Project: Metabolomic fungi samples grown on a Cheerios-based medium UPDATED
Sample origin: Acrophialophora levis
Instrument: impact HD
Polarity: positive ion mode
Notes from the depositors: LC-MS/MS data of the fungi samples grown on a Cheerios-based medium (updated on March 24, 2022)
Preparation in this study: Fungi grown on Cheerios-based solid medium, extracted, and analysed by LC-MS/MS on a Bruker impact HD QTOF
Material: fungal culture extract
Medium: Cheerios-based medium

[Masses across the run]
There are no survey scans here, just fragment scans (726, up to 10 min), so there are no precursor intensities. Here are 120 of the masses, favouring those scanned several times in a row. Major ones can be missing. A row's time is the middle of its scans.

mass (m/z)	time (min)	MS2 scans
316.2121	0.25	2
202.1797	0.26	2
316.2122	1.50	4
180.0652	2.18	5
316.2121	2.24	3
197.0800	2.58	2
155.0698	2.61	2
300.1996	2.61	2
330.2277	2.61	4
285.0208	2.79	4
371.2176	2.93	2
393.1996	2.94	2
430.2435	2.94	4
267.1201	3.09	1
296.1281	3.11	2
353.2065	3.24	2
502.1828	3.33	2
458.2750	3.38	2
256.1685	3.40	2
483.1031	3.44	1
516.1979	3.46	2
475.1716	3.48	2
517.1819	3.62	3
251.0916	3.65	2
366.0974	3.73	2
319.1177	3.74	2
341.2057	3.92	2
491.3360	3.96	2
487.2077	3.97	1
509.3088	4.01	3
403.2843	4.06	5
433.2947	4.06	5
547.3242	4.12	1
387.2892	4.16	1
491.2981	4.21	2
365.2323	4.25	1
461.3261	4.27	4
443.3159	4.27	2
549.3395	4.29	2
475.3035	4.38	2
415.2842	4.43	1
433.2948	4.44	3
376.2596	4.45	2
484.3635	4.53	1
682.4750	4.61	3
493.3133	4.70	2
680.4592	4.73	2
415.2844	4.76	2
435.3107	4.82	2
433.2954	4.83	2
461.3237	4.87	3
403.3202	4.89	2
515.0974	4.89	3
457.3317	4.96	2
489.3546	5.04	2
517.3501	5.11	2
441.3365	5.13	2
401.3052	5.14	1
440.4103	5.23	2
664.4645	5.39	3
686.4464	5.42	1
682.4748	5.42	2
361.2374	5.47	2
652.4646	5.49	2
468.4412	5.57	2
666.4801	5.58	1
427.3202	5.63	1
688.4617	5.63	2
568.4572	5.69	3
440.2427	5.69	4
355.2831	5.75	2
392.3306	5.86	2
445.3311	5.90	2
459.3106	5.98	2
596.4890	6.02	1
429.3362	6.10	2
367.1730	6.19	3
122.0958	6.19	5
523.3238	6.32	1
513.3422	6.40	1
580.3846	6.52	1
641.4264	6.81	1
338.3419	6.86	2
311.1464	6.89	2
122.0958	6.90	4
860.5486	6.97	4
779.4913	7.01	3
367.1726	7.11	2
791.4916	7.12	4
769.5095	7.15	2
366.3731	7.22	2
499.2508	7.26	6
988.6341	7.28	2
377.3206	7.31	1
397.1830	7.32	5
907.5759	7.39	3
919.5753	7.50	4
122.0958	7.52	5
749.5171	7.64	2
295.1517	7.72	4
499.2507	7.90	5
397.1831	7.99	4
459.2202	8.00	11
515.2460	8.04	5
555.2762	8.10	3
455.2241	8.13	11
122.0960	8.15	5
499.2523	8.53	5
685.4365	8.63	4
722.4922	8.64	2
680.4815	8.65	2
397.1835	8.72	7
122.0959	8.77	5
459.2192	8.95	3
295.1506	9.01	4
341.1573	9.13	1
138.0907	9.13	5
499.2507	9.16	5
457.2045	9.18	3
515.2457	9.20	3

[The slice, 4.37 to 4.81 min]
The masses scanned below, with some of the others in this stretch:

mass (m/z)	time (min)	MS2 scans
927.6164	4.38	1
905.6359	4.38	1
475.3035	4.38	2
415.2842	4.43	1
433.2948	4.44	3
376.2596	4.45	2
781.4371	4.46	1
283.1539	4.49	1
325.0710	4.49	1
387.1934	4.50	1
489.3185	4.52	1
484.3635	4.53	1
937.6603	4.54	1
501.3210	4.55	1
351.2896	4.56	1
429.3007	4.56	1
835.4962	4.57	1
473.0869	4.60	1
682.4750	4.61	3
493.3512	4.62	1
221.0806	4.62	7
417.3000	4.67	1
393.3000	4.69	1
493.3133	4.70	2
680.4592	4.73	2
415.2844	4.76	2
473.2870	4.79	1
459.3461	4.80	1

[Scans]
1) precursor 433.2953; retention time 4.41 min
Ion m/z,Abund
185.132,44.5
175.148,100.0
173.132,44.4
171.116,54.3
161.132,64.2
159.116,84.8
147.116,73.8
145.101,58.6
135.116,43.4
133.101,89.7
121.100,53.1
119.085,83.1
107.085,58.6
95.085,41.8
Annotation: Composition C26H41O5+; not identified further. Confidence 1.00.
Fragment ions: 185.132 C14H17+; 175.148 C13H19+; 173.132 C13H17+; 171.116 C13H15+; 161.132 C12H17+; 159.116 C12H15+; 147.116 C11H15+; 145.101 C11H13+; 135.116 C10H15+; 133.101 C10H13+; 121.100 C9H13+; 119.085 C9H11+; 107.085 C8H11+; 95.085 C7H11+

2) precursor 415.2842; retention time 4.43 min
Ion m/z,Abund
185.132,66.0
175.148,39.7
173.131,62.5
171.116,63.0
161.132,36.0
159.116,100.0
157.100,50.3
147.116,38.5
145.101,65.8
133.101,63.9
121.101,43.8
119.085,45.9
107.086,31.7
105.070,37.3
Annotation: Composition C26H39O4+; not identified further. Confidence 0.93.
Fragment ions: 185.132 C14H17+; 175.148 C13H19+; 173.131 C13H17+; 171.116 C13H15+; 161.132 C12H17+; 159.116 C12H15+; 157.100 C12H13+; 147.116 C11H15+; 145.101 C11H13+; 133.101 C10H13+; 121.101 C9H13+; 119.085 C9H11+; 107.086 C8H11+; 105.070 C8H9+

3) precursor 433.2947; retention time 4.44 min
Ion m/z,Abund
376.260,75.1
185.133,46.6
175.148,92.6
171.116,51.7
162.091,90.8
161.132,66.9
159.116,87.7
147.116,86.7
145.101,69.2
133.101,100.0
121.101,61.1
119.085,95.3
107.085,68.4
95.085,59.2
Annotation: Tentative composition C26H41O5+. Confidence 0.86.
Fragment ions: 376.260 C23H36O4+•; 185.133 C14H17+; 175.148 C13H19+; 171.116 C13H15+; 161.132 C12H17+; 159.116 C12H15+; 147.116 C11H15+; 145.101 C11H13+; 133.101 C10H13+; 121.101 C9H13+; 119.085 C9H11+; 107.085 C8H11+; 95.085 C7H11+

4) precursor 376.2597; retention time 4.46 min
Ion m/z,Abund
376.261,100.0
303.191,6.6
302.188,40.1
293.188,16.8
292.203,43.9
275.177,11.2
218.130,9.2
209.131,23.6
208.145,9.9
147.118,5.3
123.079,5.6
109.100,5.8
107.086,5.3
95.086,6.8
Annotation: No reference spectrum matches. No confident formula. By mass alone: 109.100 C8H13+, 95.086 C7H11+.

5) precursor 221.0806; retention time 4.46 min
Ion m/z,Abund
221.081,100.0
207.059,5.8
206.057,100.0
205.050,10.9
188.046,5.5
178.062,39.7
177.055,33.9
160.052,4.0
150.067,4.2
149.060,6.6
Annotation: Tentative: Eugenitin (C12H12O4, [M+H]+), c12c(O)c(C)c(OC)cc1oc(C)cc2=O, or a close isomer.
Fragment ions: 221.081 C12H13O4+ precursor; 206.057 C11H10O4+•; 205.050 C11H9O4+ (CH4 lost); 178.062 C10H10O3+•; 177.055 C10H9O3+ (C2H4O lost); 149.060 C9H9O2+ (C3H4O2 lost)

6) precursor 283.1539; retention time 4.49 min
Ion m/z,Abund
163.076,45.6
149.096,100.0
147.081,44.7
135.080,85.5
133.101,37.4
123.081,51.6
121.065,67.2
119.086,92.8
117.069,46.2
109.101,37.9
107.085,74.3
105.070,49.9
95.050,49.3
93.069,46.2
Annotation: C15H23O5+; most likely C15H22O5 as [M+H]+. No structure assigned. Confidence 1.00.
Structure candidates for C15H22O5 [M+H]+, most likely first: 0.27 artemisinin, CC1CCC2C(C)C(=O)OC3OC4(C)CCC1C32OO4; 0.09 CC1COC2OC3(C)CCC4C(C)C(=O)CC1C24OO3; 0.03 Artemisinin G, CC(=O)OC1OC(=O)C(C)C2CCC(C)C3CCOC132; 0.61 other
Fragment ions: 163.076 C10H11O2+; 149.096 C10H13O+; 147.081 C10H11O+; 135.080 C9H11O+; 133.101 C10H13+; 121.065 C8H9O+; 119.086 C9H11+; 117.069 C9H9+; 109.101 C8H13+; 107.085 C8H11+; 105.070 C8H9+; 95.050 C6H7O+; 93.069 C7H9+

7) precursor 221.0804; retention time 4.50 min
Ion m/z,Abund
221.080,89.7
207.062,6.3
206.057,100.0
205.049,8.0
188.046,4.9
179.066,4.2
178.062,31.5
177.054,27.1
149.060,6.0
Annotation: C12H12O4, [M+H]+: Eugenitin or an isomer (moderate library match). Cc1c(OC)cc2oc(C)cc(=O)c2c1O.
Fragment ions: 221.080 C12H13O4+ precursor; 206.057 C11H10O4+•; 205.049 C11H9O4+ (CH4 lost); 178.062 C10H10O3+•; 177.054 C10H9O3+ (C2H4O lost); 149.060 C9H9O2+ (C3H4O2 lost)

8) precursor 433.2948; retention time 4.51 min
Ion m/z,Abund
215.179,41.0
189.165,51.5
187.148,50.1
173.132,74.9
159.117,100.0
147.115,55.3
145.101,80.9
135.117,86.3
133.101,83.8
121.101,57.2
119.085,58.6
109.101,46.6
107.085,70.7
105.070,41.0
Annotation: Composition C26H41O5+; not identified further. Confidence 1.00.
Fragment ions: 215.179 C16H23+; 187.148 C14H19+; 173.132 C13H17+; 159.117 C12H15+; 145.101 C11H13+; 135.117 C10H15+; 133.101 C10H13+; 121.101 C9H13+; 119.085 C9H11+; 109.101 C8H13+; 107.085 C8H11+; 105.070 C8H9+

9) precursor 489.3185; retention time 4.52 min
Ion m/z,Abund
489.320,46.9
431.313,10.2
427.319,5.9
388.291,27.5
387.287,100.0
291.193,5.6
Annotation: Tentative composition C27H46NaO6+. This ion alone may not settle the call. Confidence 0.73.
Fragment ions: 489.320 C27H46NaO6+ precursor; 291.193 C16H28NaO3+

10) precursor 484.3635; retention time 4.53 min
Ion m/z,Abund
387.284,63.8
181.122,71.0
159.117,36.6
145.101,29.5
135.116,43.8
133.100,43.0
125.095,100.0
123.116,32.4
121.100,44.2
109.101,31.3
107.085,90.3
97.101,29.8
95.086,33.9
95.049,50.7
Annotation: Tentative composition C27H50NO6+. Confidence 0.75.
Fragment ions: 181.122 C11H17O2+; 159.117 C12H15+; 145.101 C11H13+; 135.116 C10H15+; 133.100 C10H13+; 125.095 C8H13O+; 123.116 C9H15+; 121.100 C9H13+; 109.101 C8H13+; 107.085 C8H11+; 97.101 C7H13+; 95.086 C7H11+; 95.049 C6H7O+

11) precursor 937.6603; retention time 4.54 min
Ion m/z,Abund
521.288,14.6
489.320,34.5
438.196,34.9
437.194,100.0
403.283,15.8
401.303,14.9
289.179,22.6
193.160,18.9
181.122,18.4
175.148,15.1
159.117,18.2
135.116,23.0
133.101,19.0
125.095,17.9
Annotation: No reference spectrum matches. No confident formula. By mass alone: 135.116 C10H15+, 133.101 C10H13+.

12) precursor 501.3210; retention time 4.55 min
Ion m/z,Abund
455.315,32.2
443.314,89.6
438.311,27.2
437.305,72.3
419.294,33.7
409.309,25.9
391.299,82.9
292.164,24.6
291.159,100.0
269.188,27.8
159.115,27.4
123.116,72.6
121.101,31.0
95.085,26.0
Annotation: C30H45O6+; most likely C30H44O6 as [M+H]+. No structure assigned. Confidence 0.84.
Fragment ions: 455.315 C29H43O4+ (CH2O2 lost); 443.314 C28H43O4+ (C2H2O2 lost); 437.305 C29H41O3+ (CH2O2 + H2O lost); 419.294 C29H39O2+; 409.309 C28H41O2+ (C2H4O4 lost); 391.299 C28H39O+; 269.188 C19H25O+; 159.115 C12H15+; 123.116 C9H15+; 121.101 C9H13+; 95.085 C7H11+

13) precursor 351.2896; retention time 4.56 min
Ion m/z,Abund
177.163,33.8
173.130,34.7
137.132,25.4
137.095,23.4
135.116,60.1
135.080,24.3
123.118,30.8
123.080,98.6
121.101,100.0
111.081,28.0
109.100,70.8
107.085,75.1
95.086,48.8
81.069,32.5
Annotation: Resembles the [M+H]+ spectrum of FA 20:3 (m/z 307.2632); the precursor differs by +C2H4O. That gives C22H38O3 ([M+H]+). The scaffold is a hypothesis.
Fragment ions: 137.132 C10H17+; 137.095 C9H13O+; 135.116 C10H15+; 135.080 C9H11O+; 121.101 C9H13+; 111.081 C7H11O+; 109.100 C8H13+; 107.085 C8H11+; 95.086 C7H11+; 81.069 C6H9+

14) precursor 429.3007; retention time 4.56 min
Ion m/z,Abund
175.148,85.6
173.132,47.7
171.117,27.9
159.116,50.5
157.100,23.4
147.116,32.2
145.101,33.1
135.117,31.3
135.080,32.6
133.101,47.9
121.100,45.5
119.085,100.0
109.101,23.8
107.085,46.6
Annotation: Composition C27H41O4+; not identified further. Confidence 0.93.
Fragment ions: 175.148 C13H19+; 173.132 C13H17+; 171.117 C13H15+; 159.116 C12H15+; 157.100 C12H13+; 147.116 C11H15+; 145.101 C11H13+; 135.117 C10H15+; 135.080 C9H11O+; 133.101 C10H13+; 121.100 C9H13+; 119.085 C9H11+; 109.101 C8H13+; 107.085 C8H11+

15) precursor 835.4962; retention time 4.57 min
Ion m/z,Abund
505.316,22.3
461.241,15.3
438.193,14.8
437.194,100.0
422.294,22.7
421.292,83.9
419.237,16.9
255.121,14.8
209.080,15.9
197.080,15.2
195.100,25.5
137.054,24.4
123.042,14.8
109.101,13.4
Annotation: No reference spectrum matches. No confident formula. By mass alone: 109.101 C8H13+.

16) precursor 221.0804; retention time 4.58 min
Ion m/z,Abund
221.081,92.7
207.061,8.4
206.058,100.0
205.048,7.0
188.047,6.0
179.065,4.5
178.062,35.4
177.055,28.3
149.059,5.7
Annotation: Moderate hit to Eugenitin, COc1cc2oc(C)cc(=O)c2c(O)c1C; C12H12O4 as [M+H]+. The formula is firmer than the structure.
Fragment ions: 221.081 C12H13O4+ precursor; 206.058 C11H10O4+•; 205.048 C11H9O4+ (CH4 lost); 178.062 C10H10O3+•; 177.055 C10H9O3+ (C2H4O lost); 149.059 C9H9O2+ (C3H4O2 lost)

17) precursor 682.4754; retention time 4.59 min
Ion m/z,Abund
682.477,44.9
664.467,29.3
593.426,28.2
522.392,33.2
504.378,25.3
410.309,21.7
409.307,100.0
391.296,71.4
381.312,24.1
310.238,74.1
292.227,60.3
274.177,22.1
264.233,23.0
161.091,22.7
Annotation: C35H64N5O8+; most likely C35H63N5O8 as [M+H]+. No structure assigned. Confidence 0.99.
Fragment ions: 682.477 C35H64N5O8+ precursor; 593.426 C32H57N4O6+ (C3H7NO2 lost); 504.378 C29H50N3O4+; 381.312 C25H39N3+•; 310.238 C18H32NO3+; 292.227 C18H30NO2+; 161.091 C6H13N2O3+

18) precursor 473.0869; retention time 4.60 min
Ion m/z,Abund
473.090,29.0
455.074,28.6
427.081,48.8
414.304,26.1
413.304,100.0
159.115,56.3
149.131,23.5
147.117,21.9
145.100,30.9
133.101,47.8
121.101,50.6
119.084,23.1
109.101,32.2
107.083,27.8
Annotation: Composition C26H17O9+; not identified further. This scan alone may not settle the call.

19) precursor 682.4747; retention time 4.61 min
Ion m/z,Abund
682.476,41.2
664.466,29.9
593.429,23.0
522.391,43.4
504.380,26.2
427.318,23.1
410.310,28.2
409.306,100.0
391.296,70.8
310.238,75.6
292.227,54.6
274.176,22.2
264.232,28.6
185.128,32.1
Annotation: C35H64N5O8+; most likely C35H63N5O8 as [M+H]+. No structure assigned. Confidence 0.99.
Fragment ions: 682.476 C35H64N5O8+ precursor; 409.306 C23H41N2O4+; 310.238 C21H30N2+•; 292.227 C18H30NO2+; 274.176 C12H24N3O4+; 264.232 C17H30NO+; 185.128 C9H17N2O2+

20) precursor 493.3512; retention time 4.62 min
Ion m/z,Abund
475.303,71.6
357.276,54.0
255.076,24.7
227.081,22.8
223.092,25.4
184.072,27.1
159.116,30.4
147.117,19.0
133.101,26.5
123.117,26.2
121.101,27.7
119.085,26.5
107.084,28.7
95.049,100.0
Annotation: Tentative composition C29H49O6+. Confidence 0.57.
Fragment ions: 357.276 C24H37O2+; 159.116 C12H15+; 147.117 C11H15+; 133.101 C10H13+; 123.117 C9H15+; 121.101 C9H13+; 119.085 C9H11+; 107.084 C8H11+; 95.049 C6H7O+

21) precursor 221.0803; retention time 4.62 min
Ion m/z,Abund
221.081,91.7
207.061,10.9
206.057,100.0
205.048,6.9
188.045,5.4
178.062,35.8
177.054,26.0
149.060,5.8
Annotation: [M+H]+ of C12H12O4. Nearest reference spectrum Eugenitin, COc1cc2oc(C)cc(=O)c2c(O)c1C; the fit is partial, so an isomer is as likely.
Fragment ions: 221.081 C12H13O4+ precursor; 206.057 C11H10O4+•; 205.048 C11H9O4+ (CH4 lost); 178.062 C10H10O3+•; 177.054 C10H9O3+ (C2H4O lost); 149.060 C9H9O2+ (C3H4O2 lost)

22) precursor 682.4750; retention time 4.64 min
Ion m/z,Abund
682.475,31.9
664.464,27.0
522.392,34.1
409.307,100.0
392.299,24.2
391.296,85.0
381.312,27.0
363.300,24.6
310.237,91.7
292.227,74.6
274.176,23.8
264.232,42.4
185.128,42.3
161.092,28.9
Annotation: C35H64N5O8+; most likely C35H63N5O8 as [M+H]+. No structure assigned. Confidence 0.99.
Fragment ions: 682.475 C35H64N5O8+ precursor; 664.464 C35H62N5O7+ (H2O lost); 381.312 C25H39N3+•; 363.300 C22H39N2O2+; 310.237 C18H32NO3+; 292.227 C18H30NO2+; 274.176 C12H24N3O4+; 264.232 C17H30NO+; 185.128 C9H17N2O2+; 161.092 C6H13N2O3+

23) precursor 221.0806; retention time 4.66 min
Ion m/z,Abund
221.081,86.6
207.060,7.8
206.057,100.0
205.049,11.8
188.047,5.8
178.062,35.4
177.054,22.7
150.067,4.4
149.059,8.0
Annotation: C12H12O4, [M+H]+: Eugenitin or an isomer (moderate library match). COc1cc2oc(C)cc(=O)c2c(O)c1C.
Fragment ions: 221.081 C12H13O4+ precursor; 206.057 C11H10O4+•; 205.049 C11H9O4+ (CH4 lost); 178.062 C10H10O3+•; 177.054 C10H9O3+ (C2H4O lost); 149.059 C9H9O2+ (C3H4O2 lost)

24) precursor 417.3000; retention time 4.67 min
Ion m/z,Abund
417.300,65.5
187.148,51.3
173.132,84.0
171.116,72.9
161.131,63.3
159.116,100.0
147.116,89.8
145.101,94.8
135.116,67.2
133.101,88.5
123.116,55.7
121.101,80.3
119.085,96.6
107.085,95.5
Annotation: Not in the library, but it fragments like Orbifomitellic acid (CC(C)=CCCC(C)C1CCC2(C)C3=C(CCC12C)C1(C)CCC(O)C(C)(C(=O)O)C1CC3=O) offset by -54.0470 = -C4H6. That gives C26H40O4 ([M+H]+). The formula is firmer than the structure.
Fragment ions: 417.300 C26H41O4+ precursor; 187.148 C14H19+; 173.132 C13H17+; 171.116 C13H15+; 161.131 C12H17+; 159.116 C12H15+; 147.116 C11H15+; 145.101 C11H13+; 135.116 C10H15+; 133.101 C10H13+; 123.116 C9H15+; 121.101 C9H13+; 119.085 C9H11+; 107.085 C8H11+

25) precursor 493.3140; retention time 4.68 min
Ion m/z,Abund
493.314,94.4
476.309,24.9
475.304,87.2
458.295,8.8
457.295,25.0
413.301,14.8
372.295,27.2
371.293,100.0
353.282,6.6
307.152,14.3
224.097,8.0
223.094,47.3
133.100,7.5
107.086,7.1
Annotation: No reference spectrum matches. No confident formula. By mass alone: 133.100 C10H13+.

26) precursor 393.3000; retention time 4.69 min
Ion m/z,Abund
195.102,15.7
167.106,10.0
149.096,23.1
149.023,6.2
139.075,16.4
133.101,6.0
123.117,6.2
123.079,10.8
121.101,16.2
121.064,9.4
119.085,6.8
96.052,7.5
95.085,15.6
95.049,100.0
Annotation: Tentative composition C24H41O4+. Confidence 0.90.
Structure candidates for C24H40O4 [M+H]+, most likely first: 0.05 Muqubilin, CC(=CCCC1(C)CCC(C(C)C(=O)O)OO1)CCC1=C(C)CCCC1(C)C; 0.05 CC(C)=CCCC(C)=CCCC(C)=CCCC1(C)CCC(C(C)C(=O)O)OO1; 0.04 C=C1CCCC2C1(C)CCC(C)C2(C)CCC1(C)CCC(C(C)C(=O)O)OO1; 0.04 Hyodeoxycholic acid, CC(CCC(=O)O)C1CCC2C3CC(O)C4CC(O)CCC4(C)C3CCC12C; 0.82 other
Fragment ions: 195.102 C11H15O3+; 167.106 C10H15O2+; 149.096 C10H13O+; 149.023 C8H5O3+; 139.075 C8H11O2+; 133.101 C10H13+; 123.117 C9H15+; 121.101 C9H13+; 121.064 C8H9O+; 119.085 C9H11+; 95.085 C7H11+; 95.049 C6H7O+

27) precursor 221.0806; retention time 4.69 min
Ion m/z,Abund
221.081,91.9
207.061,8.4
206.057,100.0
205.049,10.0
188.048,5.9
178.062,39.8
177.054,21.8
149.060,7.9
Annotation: Level 3: C12H12O4 | [M+H]+ | Eugenitin or isomer | COc1cc2oc(C)cc(=O)c2c(O)c1C.
Fragment ions: 221.081 C12H13O4+ precursor; 206.057 C11H10O4+•; 205.049 C11H9O4+ (CH4 lost); 178.062 C10H10O3+•; 177.054 C10H9O3+ (C2H4O lost); 149.060 C9H9O2+ (C3H4O2 lost)

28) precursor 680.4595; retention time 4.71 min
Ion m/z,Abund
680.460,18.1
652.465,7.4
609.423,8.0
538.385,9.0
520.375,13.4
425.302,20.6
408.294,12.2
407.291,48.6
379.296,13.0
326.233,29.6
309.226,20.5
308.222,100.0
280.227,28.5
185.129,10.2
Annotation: C35H62N5O8+; most likely C35H61N5O8 as [M+H]+. No structure assigned. Confidence 0.99.
Fragment ions: 680.460 C35H62N5O8+ precursor; 379.296 C25H37N3+•; 326.233 C19H28N5+; 308.222 C18H30NO3+; 280.227 C17H30NO2+; 185.129 C9H17N2O2+

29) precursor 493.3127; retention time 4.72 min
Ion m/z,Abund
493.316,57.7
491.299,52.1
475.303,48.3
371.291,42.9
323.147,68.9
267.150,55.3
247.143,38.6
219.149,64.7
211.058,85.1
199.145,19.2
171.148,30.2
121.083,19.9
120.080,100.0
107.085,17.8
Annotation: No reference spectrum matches. No confident formula. By mass alone: 120.080 C8H10N+, 107.085 C8H11+. Commonly read as 120.080 (phenylalanine immonium), though other structures fit.

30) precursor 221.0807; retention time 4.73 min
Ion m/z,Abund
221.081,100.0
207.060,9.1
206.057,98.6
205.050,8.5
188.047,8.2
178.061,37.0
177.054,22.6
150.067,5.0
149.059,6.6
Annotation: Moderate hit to Eugenitin, COc1cc2oc(C)cc(=O)c2c(O)c1C; C12H12O4 as [M+H]+. The formula is firmer than the structure.
Fragment ions: 221.081 C12H13O4+ precursor; 206.057 C11H10O4+•; 178.061 C10H10O3+•; 177.054 C10H9O3+ (C2H4O lost); 149.059 C9H9O2+ (C3H4O2 lost)

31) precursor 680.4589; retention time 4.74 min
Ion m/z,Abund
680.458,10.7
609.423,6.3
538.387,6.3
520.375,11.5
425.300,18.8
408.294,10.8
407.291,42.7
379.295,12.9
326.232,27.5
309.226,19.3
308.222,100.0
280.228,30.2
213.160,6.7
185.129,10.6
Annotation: C35H62N5O8+; most likely C35H61N5O8 as [M+H]+. No structure assigned. Confidence 0.99. Likely class: Peptidomimetics.
Fragment ions: 680.458 C35H62N5O8+ precursor; 425.300 C23H41N2O5+; 407.291 C23H39N2O4+; 379.295 C22H39N2O3+; 308.222 C18H30NO3+; 185.129 C9H17N2O2+

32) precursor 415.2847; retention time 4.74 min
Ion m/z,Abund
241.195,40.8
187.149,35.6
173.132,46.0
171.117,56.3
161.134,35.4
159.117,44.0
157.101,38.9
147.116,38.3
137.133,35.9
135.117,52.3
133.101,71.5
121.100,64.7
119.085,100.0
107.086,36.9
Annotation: Composition C26H39O4+; not identified further. Confidence 0.96.
Fragment ions: 241.195 C18H25+; 173.132 C13H17+; 171.117 C13H15+; 157.101 C12H13+; 147.116 C11H15+; 137.133 C10H17+; 135.117 C10H15+; 133.101 C10H13+; 121.100 C9H13+; 119.085 C9H11+; 107.086 C8H11+

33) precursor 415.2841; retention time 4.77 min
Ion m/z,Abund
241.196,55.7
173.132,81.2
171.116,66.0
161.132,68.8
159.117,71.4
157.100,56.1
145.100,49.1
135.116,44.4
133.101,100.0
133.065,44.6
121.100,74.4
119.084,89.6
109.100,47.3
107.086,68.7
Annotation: Composition C26H39O4+; not identified further. Confidence 0.93.
Fragment ions: 173.132 C13H17+; 171.116 C13H15+; 161.132 C12H17+; 159.117 C12H15+; 157.100 C12H13+; 145.100 C11H13+; 135.116 C10H15+; 133.101 C10H13+; 133.065 C9H9O+; 121.100 C9H13+; 119.084 C9H11+; 109.100 C8H13+; 107.086 C8H11+

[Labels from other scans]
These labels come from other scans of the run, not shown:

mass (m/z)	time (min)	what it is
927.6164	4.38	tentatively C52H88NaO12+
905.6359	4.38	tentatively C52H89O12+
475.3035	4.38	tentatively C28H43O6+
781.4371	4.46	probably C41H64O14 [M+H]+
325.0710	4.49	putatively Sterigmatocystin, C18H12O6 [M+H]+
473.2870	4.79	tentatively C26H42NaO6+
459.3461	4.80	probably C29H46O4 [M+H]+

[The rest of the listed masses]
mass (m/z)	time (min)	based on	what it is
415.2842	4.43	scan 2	C26H39O4+
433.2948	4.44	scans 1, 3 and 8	C26H41O5+
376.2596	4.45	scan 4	unknown
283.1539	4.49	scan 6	probably C15H22O5 [M+H]+
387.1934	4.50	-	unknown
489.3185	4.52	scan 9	tentatively C27H46NaO6+
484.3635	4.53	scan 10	tentatively C27H50NO6+
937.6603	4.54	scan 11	unknown
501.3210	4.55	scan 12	probably C30H44O6 [M+H]+
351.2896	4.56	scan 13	probably C22H38O3 [M+H]+
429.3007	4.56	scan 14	C27H41O4+
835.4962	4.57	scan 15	unknown
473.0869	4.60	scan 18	probably C26H17O9+
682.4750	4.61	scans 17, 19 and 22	probably C35H63N5O8 [M+H]+
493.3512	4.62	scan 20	tentatively C29H49O6+
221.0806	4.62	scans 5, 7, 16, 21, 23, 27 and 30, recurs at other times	tentatively Eugenitin or an isomer, C12H12O4 [M+H]+ (perhaps background, or a peak's tail)
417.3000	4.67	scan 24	probably C26H40O4 [M+H]+
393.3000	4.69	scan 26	tentatively C24H41O4+
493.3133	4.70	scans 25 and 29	unknown
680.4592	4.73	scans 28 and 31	probably C35H61N5O8 [M+H]+
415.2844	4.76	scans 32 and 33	C26H39O4+